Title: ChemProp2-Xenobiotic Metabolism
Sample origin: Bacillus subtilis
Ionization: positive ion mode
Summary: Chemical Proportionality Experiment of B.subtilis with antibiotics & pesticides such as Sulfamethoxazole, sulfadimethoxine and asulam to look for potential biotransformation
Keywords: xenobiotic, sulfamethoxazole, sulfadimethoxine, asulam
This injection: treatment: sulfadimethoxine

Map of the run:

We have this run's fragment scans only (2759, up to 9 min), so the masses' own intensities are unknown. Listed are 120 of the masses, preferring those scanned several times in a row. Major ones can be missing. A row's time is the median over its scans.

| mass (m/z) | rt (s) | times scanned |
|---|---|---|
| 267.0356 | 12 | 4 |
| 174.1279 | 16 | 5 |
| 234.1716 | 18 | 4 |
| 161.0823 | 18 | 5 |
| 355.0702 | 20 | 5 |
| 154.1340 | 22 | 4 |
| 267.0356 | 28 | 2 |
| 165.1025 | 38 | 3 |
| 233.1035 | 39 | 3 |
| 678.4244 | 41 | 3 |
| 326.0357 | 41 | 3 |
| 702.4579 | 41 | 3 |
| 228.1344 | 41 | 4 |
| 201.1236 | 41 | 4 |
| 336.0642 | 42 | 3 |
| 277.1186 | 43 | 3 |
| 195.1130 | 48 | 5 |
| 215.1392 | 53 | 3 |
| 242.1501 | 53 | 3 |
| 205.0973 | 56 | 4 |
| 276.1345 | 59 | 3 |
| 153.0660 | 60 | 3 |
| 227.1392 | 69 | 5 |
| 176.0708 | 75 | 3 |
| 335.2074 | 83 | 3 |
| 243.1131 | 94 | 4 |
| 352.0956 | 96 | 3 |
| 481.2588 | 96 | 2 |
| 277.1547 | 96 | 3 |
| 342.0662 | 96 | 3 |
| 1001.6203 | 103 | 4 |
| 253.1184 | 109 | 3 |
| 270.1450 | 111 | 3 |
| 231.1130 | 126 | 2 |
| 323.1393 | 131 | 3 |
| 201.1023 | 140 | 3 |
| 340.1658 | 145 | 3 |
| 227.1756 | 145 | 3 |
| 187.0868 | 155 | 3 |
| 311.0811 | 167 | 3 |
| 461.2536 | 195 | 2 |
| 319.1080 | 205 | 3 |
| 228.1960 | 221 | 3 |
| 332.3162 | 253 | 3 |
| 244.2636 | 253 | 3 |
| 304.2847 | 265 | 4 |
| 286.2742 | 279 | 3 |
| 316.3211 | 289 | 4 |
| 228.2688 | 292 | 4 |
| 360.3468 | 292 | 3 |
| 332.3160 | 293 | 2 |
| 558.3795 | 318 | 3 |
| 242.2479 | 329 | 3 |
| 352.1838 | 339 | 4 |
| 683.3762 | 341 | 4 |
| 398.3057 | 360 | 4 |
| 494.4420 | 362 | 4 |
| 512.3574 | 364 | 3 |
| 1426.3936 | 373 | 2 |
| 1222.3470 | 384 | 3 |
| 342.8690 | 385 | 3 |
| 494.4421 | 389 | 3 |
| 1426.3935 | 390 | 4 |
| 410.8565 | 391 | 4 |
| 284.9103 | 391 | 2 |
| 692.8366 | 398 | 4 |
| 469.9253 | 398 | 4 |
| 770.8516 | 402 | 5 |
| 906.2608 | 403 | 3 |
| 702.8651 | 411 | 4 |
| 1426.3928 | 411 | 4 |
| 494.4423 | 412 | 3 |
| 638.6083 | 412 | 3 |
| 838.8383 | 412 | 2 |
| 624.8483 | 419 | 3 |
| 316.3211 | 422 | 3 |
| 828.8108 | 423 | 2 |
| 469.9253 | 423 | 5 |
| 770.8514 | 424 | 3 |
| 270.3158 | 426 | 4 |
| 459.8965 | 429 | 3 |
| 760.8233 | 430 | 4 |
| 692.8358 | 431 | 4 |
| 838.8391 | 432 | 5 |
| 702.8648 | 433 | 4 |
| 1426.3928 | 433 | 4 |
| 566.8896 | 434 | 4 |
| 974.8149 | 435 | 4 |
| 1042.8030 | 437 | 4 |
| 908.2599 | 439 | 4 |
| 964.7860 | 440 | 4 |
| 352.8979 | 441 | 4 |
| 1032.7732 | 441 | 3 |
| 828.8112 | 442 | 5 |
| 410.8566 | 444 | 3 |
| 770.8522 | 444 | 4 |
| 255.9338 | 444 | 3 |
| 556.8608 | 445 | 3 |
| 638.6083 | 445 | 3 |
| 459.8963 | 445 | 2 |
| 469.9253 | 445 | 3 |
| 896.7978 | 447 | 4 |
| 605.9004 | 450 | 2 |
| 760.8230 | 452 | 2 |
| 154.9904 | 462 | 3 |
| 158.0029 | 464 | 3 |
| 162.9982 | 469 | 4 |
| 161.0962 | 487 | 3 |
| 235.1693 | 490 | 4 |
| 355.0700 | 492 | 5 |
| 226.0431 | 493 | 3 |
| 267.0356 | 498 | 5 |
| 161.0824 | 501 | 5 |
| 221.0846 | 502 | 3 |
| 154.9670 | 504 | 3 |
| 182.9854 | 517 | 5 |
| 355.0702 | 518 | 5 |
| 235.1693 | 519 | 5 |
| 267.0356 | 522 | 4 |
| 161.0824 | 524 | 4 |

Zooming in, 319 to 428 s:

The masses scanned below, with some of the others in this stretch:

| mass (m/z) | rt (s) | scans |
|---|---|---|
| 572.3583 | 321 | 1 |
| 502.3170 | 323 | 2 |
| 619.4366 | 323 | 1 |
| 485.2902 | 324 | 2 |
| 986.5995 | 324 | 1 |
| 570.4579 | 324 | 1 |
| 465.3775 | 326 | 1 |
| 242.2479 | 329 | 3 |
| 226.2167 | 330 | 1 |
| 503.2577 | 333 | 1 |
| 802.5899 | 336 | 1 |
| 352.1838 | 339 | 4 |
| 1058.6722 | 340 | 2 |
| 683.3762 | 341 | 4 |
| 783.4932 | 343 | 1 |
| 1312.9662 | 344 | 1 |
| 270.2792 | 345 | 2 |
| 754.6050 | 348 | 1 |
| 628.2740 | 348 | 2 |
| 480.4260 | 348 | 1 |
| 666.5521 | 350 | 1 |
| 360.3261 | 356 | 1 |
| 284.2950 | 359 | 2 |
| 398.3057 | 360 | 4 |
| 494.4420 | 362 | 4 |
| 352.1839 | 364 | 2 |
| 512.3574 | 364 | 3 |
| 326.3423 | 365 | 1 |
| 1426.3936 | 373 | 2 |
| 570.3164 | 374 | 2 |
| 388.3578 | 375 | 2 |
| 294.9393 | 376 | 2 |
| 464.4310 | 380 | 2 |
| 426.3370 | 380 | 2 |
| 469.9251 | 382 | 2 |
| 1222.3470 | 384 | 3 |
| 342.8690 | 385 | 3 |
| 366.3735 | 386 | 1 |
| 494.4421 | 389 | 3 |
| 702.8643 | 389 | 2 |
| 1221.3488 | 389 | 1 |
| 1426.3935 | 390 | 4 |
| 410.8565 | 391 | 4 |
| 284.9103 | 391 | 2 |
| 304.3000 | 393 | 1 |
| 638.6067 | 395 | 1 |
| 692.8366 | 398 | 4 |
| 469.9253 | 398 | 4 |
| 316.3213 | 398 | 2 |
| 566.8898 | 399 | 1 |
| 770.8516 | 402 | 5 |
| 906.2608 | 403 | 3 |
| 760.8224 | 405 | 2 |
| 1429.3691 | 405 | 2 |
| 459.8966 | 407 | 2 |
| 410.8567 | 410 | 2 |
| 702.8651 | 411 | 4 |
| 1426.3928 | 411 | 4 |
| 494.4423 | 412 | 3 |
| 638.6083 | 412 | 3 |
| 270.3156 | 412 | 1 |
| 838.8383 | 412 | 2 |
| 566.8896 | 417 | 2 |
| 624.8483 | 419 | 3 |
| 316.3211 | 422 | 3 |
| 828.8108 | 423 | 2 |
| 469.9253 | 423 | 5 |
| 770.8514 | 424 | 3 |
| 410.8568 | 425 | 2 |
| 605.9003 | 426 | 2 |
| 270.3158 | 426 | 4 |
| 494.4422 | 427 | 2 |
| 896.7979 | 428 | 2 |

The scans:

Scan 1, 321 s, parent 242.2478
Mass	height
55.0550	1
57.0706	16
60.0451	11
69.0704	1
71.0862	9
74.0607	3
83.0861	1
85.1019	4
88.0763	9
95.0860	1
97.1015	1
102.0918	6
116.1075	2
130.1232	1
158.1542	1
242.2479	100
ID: Likely formula C15H31NO ([M+H]+, ion C15H32NO+).
Chance of each structure for C15H31NO [M+H]+: Pentadecanamide, CCCCCCCCCCCCCCC(N)=O (21%); N-tridecylacetamide, CCCCCCCCCCCCCNC(C)=O (6%); something else (73%)
Peak formulas, by exact mass: 57.0706 = C4H9+; 60.0451 = C2H6NO+; 69.0704 = C5H9+; 71.0862 = C5H11+; 74.0607 = C3H8NO+; 83.0861 = C6H11+; 85.1019 = C6H13+; 88.0763 = C4H10NO+; 102.0918 = C5H12NO+; 116.1075 = C6H14NO+; 130.1232 = C7H16NO+; 242.2479 = C15H32NO+ (precursor)

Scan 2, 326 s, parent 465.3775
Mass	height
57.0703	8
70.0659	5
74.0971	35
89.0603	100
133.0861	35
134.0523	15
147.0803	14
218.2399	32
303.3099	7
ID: Likely formula C25H52O7 ([M+H]+, ion C25H53O7+). Class: Organooxygen compounds.
Chance of each structure for C25H52O7 [M+H]+: CCCCCCCCCCCCCOCCOCCOCCOCCOCCOCCO (51%); CC(C)CCCCCCCCCCOCCOCCOCCOCCOCCOCCO (4%); something else (45%)
Peak formulas, by exact mass: 57.0703 = C4H9+; 147.0803 = C10H11O+

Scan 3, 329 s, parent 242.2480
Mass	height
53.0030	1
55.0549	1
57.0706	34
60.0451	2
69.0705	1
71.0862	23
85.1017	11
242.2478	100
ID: The ion is C15H32NO+.
Peak formulas, by exact mass: 57.0706 = C4H9+; 60.0451 = C2H6NO+; 71.0862 = C5H11+; 85.1017 = C6H13+; 242.2478 = C15H32NO+ (precursor)

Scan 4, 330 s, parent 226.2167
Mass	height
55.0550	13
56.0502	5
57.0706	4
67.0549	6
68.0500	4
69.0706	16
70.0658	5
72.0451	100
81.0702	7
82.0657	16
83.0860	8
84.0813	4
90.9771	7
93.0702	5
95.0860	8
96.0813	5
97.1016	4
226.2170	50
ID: Likely formula C14H27NO ([M+H]+, ion C14H28NO+).
Chance of each structure for C14H27NO [M+H]+: CCCCCCCCCCCC=CC=NO (in silico) (21%); something else (79%)
Peak formulas, by exact mass: 55.0550 = C4H7+; 56.0502 = C3H6N+; 57.0706 = C4H9+; 67.0549 = C5H7+; 69.0706 = C5H9+; 70.0658 = C4H8N+; 72.0451 = C3H6NO+; 81.0702 = C6H9+; 82.0657 = C5H8N+; 83.0860 = C6H11+; 93.0702 = C7H9+; 95.0860 = C7H11+; 96.0813 = C6H10N+; 226.2170 = C14H28NO+ (precursor)

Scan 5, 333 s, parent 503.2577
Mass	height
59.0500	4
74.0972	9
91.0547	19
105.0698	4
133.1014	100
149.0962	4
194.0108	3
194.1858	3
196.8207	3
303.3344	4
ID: Small ions: 133.1014 C10H13+, 91.0547 C7H7+. Commonly read as 91.0547 (benzyl or tropylium), though other structures fit. Tentative formulas, best first: C27H39N2O5S+ 0.18; C35H35O3+ 0.17.

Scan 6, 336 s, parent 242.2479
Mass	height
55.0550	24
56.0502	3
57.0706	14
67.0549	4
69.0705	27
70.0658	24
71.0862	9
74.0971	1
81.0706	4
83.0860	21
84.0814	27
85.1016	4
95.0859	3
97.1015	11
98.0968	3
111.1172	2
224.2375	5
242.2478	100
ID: Likely formula C15H31NO ([M+H]+, ion C15H32NO+).
Peak formulas, by exact mass: 55.0550 = C4H7+; 56.0502 = C3H6N+; 57.0706 = C4H9+; 67.0549 = C5H7+; 69.0705 = C5H9+; 70.0658 = C4H8N+; 71.0862 = C5H11+; 81.0706 = C6H9+; 83.0860 = C6H11+; 84.0814 = C5H10N+; 85.1016 = C6H13+; 95.0859 = C7H11+; 97.1015 = C7H13+; 98.0968 = C6H12N+; 111.1172 = C8H15+; 224.2375 = C15H30N+ (loss of H2O); 242.2478 = C15H32NO+ (precursor)

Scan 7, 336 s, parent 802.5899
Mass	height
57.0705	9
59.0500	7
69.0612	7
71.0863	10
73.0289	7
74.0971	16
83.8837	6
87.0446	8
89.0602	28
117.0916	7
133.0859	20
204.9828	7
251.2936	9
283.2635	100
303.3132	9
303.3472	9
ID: [M+NH4]+ of C40H80O14; a weak lead is CCCCCCCCCCCCCCCC(=O)OCCOCCOCCOCCOCCOCCOCCOCCOCCOCCOCCOCCO or something close to it. Class: Fatty Acyls. This scan alone may not settle the call.
Peak formulas, by exact mass: 57.0705 = C4H9+; 59.0500 = C3H7O+; 71.0863 = C5H11+; 73.0289 = C3H5O2+; 87.0446 = C4H7O2+; 89.0602 = C4H9O2+; 117.0916 = C6H13O2+; 133.0859 = C6H13O3+; 283.2635 = C18H35O2+

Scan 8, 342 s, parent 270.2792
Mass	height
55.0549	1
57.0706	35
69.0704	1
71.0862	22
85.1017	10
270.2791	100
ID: The ion is C17H36NO+.
Peak formulas, by exact mass: 57.0706 = C4H9+; 71.0862 = C5H11+; 85.1017 = C6H13+; 270.2791 = C17H36NO+ (precursor)

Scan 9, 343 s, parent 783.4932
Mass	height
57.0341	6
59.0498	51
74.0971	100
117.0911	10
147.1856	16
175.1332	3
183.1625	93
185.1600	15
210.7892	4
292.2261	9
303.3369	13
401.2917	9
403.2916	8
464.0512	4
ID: Small ions: 117.0911 C6H13O2+, 57.0341 C3H5O+.

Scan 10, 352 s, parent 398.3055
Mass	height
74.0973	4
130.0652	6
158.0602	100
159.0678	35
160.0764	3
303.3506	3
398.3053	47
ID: Tentative composition C26H40NO2+.
Chance of each structure for C26H39NO2 [M+H]+: CCCCCCCCCCCCCCCC(=O)OCc1ccc2cccnc2c1 (in silico) (5%); quinolin-4-ylmethyl hexadecanoate, CCCCCCCCCCCCCCCC(=O)OCc1ccnc2ccccc12 (5%); something else (90%)
Peak formulas, by exact mass: 130.0652 = C9H8N+; 158.0602 = C10H8NO+; 159.0678 = C10H9NO+•; 398.3053 = C26H40NO2+ (precursor)

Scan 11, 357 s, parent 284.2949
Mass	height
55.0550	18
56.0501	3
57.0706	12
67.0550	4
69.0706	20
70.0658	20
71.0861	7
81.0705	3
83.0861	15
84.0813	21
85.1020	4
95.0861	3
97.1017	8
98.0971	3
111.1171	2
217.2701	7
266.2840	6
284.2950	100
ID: Likely formula C18H37NO ([M+H]+, ion C18H38NO+).
Chance of each structure for C18H37NO [M+H]+: N-octadecylidenehydroxylamine, CCCCCCCCCCCCCCCCCC=NO (18%); something else (82%)
Peak formulas, by exact mass: 55.0550 = C4H7+; 56.0501 = C3H6N+; 57.0706 = C4H9+; 67.0550 = C5H7+; 69.0706 = C5H9+; 70.0658 = C4H8N+; 71.0861 = C5H11+; 81.0705 = C6H9+; 83.0861 = C6H11+; 84.0813 = C5H10N+; 85.1020 = C6H13+; 95.0861 = C7H11+; 97.1017 = C7H13+; 98.0971 = C6H12N+; 111.1171 = C8H15+; 266.2840 = C18H36N+ (loss of H2O); 284.2950 = C18H38NO+ (precursor)

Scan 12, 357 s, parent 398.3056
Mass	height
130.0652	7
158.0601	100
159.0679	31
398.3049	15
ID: Tentative composition C26H40NO2+.
Chance of each structure for C26H39NO2 [M+H]+: CCCCCCCCCCCCCCCC(=O)OCc1ccc2cccnc2c1 (in silico) (5%); quinolin-4-ylmethyl hexadecanoate, CCCCCCCCCCCCCCCC(=O)OCc1ccnc2ccccc12 (5%); something else (90%)
Peak formulas, by exact mass: 130.0652 = C9H8N+; 158.0601 = C10H8NO+; 159.0679 = C10H9NO+•; 398.3049 = C26H40NO2+ (precursor)

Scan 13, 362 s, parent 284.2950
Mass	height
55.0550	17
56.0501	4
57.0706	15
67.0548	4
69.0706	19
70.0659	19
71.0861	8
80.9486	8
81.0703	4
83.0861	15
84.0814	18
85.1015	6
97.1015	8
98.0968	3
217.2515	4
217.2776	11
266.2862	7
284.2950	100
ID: Likely formula C18H37NO ([M+H]+, ion C18H38NO+).
Chance of each structure for C18H37NO [M+H]+: N-octadecylidenehydroxylamine, CCCCCCCCCCCCCCCCCC=NO (18%); something else (82%)
Peak formulas, by exact mass: 55.0550 = C4H7+; 56.0501 = C3H6N+; 57.0706 = C4H9+; 67.0548 = C5H7+; 69.0706 = C5H9+; 70.0659 = C4H8N+; 71.0861 = C5H11+; 81.0703 = C6H9+; 83.0861 = C6H11+; 84.0814 = C5H10N+; 85.1015 = C6H13+; 97.1015 = C7H13+; 98.0968 = C6H12N+; 284.2950 = C18H38NO+ (precursor)

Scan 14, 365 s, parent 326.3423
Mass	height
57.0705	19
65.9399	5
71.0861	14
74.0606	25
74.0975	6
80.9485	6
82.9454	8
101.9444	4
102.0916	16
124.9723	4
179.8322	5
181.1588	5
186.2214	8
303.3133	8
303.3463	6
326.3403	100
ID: Small ions: 102.0916 C5H12NO+, 74.0606 C3H8NO+, 71.0861 C5H11+.

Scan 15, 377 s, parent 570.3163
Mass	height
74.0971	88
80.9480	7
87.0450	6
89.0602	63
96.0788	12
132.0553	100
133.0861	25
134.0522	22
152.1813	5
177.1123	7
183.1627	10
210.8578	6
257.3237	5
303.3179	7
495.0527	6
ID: Small ions: 133.0861 C6H13O3+, 89.0602 C4H9O2+. Commonly read as 133.0861 (polyethylene glycol unit), 89.0602 (polyethylene glycol unit), though other structures fit.

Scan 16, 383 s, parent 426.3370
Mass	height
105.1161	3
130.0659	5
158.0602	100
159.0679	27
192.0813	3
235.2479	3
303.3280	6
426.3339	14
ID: The ion is C28H44NO2+.
Peak formulas, by exact mass: 130.0659 = C9H8N+; 158.0602 = C10H8NO+; 159.0679 = C10H9NO+•; 426.3339 = C28H44NO2+ (precursor)

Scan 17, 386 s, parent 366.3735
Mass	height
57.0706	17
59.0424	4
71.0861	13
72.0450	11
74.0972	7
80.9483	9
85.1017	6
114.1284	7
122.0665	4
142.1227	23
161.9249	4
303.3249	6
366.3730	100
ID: Likely formula C24H47NO ([M+H]+, ion C24H48NO+).
Peak formulas, by exact mass: 57.0706 = C4H9+; 71.0861 = C5H11+; 72.0450 = C3H6NO+; 74.0972 = C4H12N+; 85.1017 = C6H13+; 114.1284 = C7H16N+; 142.1227 = C8H16NO+; 366.3730 = C24H48NO+ (precursor)

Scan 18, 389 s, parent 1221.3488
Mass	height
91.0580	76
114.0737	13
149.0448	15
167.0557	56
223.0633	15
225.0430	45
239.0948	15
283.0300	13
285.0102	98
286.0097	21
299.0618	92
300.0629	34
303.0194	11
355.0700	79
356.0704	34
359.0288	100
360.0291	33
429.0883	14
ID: Reads as siloxane background ion.

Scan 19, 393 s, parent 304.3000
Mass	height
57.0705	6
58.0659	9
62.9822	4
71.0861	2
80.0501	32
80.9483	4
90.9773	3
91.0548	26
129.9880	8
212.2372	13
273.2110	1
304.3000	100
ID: Likely Benzododecinium, CCCCCCCCCCCC[N+](C)(C)Cc1ccccc1 or a close isomer (C21H38N, [M]+).
Peak formulas, by exact mass: 57.0705 = C4H9+; 58.0659 = C3H8N+; 71.0861 = C5H11+; 80.0501 = C5H6N+; 91.0548 = C7H7+; 212.2372 = C14H30N+ (loss of C7H8); 304.3000 = C21H38N+ (precursor)

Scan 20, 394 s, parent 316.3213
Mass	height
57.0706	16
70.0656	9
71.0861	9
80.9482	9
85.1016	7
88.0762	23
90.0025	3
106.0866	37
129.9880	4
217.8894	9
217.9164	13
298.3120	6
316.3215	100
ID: The ion is C19H42NO2+.
Peak formulas, by exact mass: 57.0706 = C4H9+; 71.0861 = C5H11+; 85.1016 = C6H13+; 298.3120 = C19H40NO+ (loss of H2O); 316.3215 = C19H42NO2+ (precursor)

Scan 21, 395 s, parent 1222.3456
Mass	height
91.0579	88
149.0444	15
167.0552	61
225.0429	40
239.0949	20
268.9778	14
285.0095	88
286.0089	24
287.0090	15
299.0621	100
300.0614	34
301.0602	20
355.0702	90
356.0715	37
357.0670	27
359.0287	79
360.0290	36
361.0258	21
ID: Reads as siloxane background ion.

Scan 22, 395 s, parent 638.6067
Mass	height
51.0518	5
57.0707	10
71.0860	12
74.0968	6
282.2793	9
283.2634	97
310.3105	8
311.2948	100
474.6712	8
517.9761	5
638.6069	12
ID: The ion is C40H80NO4+.
Peak formulas, by exact mass: 57.0707 = C4H9+; 71.0860 = C5H11+; 282.2793 = C18H36NO+; 283.2634 = C18H35O2+; 310.3105 = C20H40NO+; 311.2948 = C20H39O2+; 638.6069 = C40H80NO4+ (precursor)

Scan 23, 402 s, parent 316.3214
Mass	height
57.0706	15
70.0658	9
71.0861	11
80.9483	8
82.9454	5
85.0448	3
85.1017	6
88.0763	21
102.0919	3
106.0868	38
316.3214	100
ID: The ion is C19H42NO2+.
Peak formulas, by exact mass: 57.0706 = C4H9+; 71.0861 = C5H11+; 85.1017 = C6H13+; 316.3214 = C19H42NO2+ (precursor)

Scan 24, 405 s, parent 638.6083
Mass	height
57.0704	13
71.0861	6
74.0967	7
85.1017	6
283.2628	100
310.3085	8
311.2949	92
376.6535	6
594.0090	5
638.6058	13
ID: The ion is C40H80NO4+.
Peak formulas, by exact mass: 57.0704 = C4H9+; 71.0861 = C5H11+; 85.1017 = C6H13+; 283.2628 = C18H35O2+; 311.2949 = C20H39O2+; 638.6058 = C40H80NO4+ (precursor)

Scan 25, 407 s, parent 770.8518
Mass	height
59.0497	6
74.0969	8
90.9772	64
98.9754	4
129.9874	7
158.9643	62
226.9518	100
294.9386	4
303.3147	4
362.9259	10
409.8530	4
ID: Small ions: 74.0969 C4H12N+, 59.0497 C3H7O+.

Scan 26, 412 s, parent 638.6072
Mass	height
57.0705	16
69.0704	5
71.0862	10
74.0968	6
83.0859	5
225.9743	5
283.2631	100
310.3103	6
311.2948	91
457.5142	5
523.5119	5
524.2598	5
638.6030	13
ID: The ion is C40H80NO4+.
Peak formulas, by exact mass: 57.0705 = C4H9+; 69.0704 = C5H9+; 71.0862 = C5H11+; 83.0859 = C6H11+; 283.2631 = C18H35O2+; 310.3103 = C20H40NO+; 311.2948 = C20H39O2+; 638.6030 = C40H80NO4+ (precursor)

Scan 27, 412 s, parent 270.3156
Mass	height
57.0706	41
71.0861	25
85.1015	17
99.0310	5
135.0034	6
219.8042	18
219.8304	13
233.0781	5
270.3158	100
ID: The ion is C18H40N+. Class: Organonitrogen compounds.
Peak formulas, by exact mass: 57.0706 = C4H9+; 71.0861 = C5H11+; 85.1015 = C6H13+; 270.3158 = C18H40N+ (precursor)

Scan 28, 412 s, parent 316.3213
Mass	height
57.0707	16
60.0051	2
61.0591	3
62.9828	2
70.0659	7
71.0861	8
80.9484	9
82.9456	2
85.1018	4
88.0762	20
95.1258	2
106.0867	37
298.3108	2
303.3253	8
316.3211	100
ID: The ion is C19H42NO2+.
Peak formulas, by exact mass: 57.0707 = C4H9+; 71.0861 = C5H11+; 85.1018 = C6H13+; 298.3108 = C19H40NO+ (loss of H2O); 316.3211 = C19H42NO2+ (precursor)

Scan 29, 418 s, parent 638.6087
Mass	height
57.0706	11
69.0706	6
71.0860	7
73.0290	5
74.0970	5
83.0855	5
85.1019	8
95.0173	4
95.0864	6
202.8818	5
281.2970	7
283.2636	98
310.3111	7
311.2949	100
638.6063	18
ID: The ion is C40H80NO4+.
Peak formulas, by exact mass: 57.0706 = C4H9+; 69.0706 = C5H9+; 71.0860 = C5H11+; 73.0290 = C3H5O2+; 83.0855 = C6H11+; 85.1019 = C6H13+; 95.0864 = C7H11+; 283.2636 = C18H35O2+; 310.3111 = C20H40NO+; 311.2949 = C20H39O2+; 638.6063 = C40H80NO4+ (precursor)

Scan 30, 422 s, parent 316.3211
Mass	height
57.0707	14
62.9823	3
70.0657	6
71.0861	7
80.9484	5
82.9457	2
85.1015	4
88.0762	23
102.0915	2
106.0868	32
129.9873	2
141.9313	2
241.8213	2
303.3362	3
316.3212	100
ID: The ion is C19H42NO2+.
Peak formulas, by exact mass: 57.0707 = C4H9+; 71.0861 = C5H11+; 85.1015 = C6H13+; 316.3212 = C19H42NO2+ (precursor)

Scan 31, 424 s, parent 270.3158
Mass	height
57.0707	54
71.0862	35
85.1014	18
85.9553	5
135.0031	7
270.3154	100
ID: The ion is C18H40N+. Class: Organonitrogen compounds.
Peak formulas, by exact mass: 57.0707 = C4H9+; 71.0862 = C5H11+; 85.1014 = C6H13+; 270.3154 = C18H40N+ (precursor)

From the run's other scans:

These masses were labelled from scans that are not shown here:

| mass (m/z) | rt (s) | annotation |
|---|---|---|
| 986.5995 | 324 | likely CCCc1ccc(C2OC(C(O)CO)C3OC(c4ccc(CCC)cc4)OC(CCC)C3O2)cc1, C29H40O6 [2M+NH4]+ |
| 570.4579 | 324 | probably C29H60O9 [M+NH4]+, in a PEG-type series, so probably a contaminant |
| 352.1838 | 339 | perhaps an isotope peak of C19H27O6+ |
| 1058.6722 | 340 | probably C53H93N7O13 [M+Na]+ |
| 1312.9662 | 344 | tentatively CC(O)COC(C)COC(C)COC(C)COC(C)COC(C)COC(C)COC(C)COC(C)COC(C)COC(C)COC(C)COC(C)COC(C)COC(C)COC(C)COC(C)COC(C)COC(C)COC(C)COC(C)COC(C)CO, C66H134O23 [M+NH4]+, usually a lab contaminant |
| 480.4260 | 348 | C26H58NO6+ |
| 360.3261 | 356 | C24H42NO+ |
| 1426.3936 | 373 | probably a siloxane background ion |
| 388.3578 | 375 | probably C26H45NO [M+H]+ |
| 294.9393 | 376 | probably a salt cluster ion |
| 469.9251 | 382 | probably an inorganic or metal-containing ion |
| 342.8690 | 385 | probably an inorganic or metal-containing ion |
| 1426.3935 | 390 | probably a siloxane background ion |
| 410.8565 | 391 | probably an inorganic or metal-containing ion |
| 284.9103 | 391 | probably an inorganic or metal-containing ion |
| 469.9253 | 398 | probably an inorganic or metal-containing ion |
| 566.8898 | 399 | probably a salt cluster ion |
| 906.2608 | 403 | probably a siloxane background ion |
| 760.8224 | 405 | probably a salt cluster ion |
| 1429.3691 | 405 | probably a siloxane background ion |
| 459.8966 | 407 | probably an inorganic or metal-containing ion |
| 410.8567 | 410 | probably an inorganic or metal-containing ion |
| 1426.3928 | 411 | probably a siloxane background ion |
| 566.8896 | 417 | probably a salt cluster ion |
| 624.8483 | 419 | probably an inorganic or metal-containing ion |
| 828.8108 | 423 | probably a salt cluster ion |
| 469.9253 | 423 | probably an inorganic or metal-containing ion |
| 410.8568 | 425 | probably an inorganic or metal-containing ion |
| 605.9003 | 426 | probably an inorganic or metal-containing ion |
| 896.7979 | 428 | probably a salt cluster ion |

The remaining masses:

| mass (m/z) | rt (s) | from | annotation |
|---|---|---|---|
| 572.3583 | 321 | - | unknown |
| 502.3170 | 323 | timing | probably [M+NH4]+ of the molecule that gives 986.5995 (C29H40O6) |
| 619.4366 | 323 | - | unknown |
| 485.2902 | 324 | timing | probably [M+H]+ of the molecule that gives 986.5995 (C29H40O6) |
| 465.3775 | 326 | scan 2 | probably C25H52O7 [M+H]+ |
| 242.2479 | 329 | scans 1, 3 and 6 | probably C15H31NO [M+H]+ |
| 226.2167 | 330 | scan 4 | probably C14H27NO [M+H]+ |
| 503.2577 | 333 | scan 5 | unknown |
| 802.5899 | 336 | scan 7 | tentatively CCCCCCCCCCCCCCCC(=O)OCCOCCOCCOCCOCCOCCOCCOCCOCCOCCOCCOCCO or an isomer, C40H80O14 [M+NH4]+, usually a lab contaminant |
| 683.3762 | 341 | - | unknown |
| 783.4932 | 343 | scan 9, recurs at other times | unknown (perhaps background, or a peak's tail) |
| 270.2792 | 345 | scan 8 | C17H36NO+ |
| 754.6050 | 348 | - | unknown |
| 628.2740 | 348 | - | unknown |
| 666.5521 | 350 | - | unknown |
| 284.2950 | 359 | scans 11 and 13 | probably C18H37NO [M+H]+ |
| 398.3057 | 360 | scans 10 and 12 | tentatively C26H40NO2+ |
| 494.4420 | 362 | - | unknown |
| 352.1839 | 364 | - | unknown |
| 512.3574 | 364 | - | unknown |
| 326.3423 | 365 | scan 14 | unknown |
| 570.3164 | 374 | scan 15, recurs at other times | unknown (perhaps background, or a peak's tail) |
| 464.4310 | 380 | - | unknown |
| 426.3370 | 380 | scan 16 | C28H44NO2+ |
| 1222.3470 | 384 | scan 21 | probably a siloxane background ion |
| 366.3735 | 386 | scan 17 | probably C24H47NO [M+H]+ |
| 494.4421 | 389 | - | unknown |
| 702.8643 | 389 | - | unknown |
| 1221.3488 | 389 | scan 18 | probably a siloxane background ion |
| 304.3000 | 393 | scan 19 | likely Benzododecinium or an isomer, C21H38N [M]+, usually a lab contaminant |
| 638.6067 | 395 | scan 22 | C40H80NO4+ |
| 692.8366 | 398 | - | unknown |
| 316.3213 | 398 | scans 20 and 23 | C19H42NO2+ |
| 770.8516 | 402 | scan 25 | unknown |
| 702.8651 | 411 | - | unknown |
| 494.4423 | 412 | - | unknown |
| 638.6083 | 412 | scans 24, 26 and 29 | C40H80NO4+ |
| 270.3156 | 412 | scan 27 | C18H40N+ |
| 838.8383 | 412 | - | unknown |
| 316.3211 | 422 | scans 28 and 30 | C19H42NO2+ |
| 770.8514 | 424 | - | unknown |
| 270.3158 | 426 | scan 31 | C18H40N+ |
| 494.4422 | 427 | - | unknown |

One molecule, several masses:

- At 324 s, 3 masses probably come from one molecule, likely CCCc1ccc(C2OC(C(O)CO)C3OC(c4ccc(CCC)cc4)OC(CCC)C3O2)cc1 (C29H40O6): 986.5995 [2M+NH4]+, 485.2902 [M+H]+ and 502.3170 [M+NH4]+.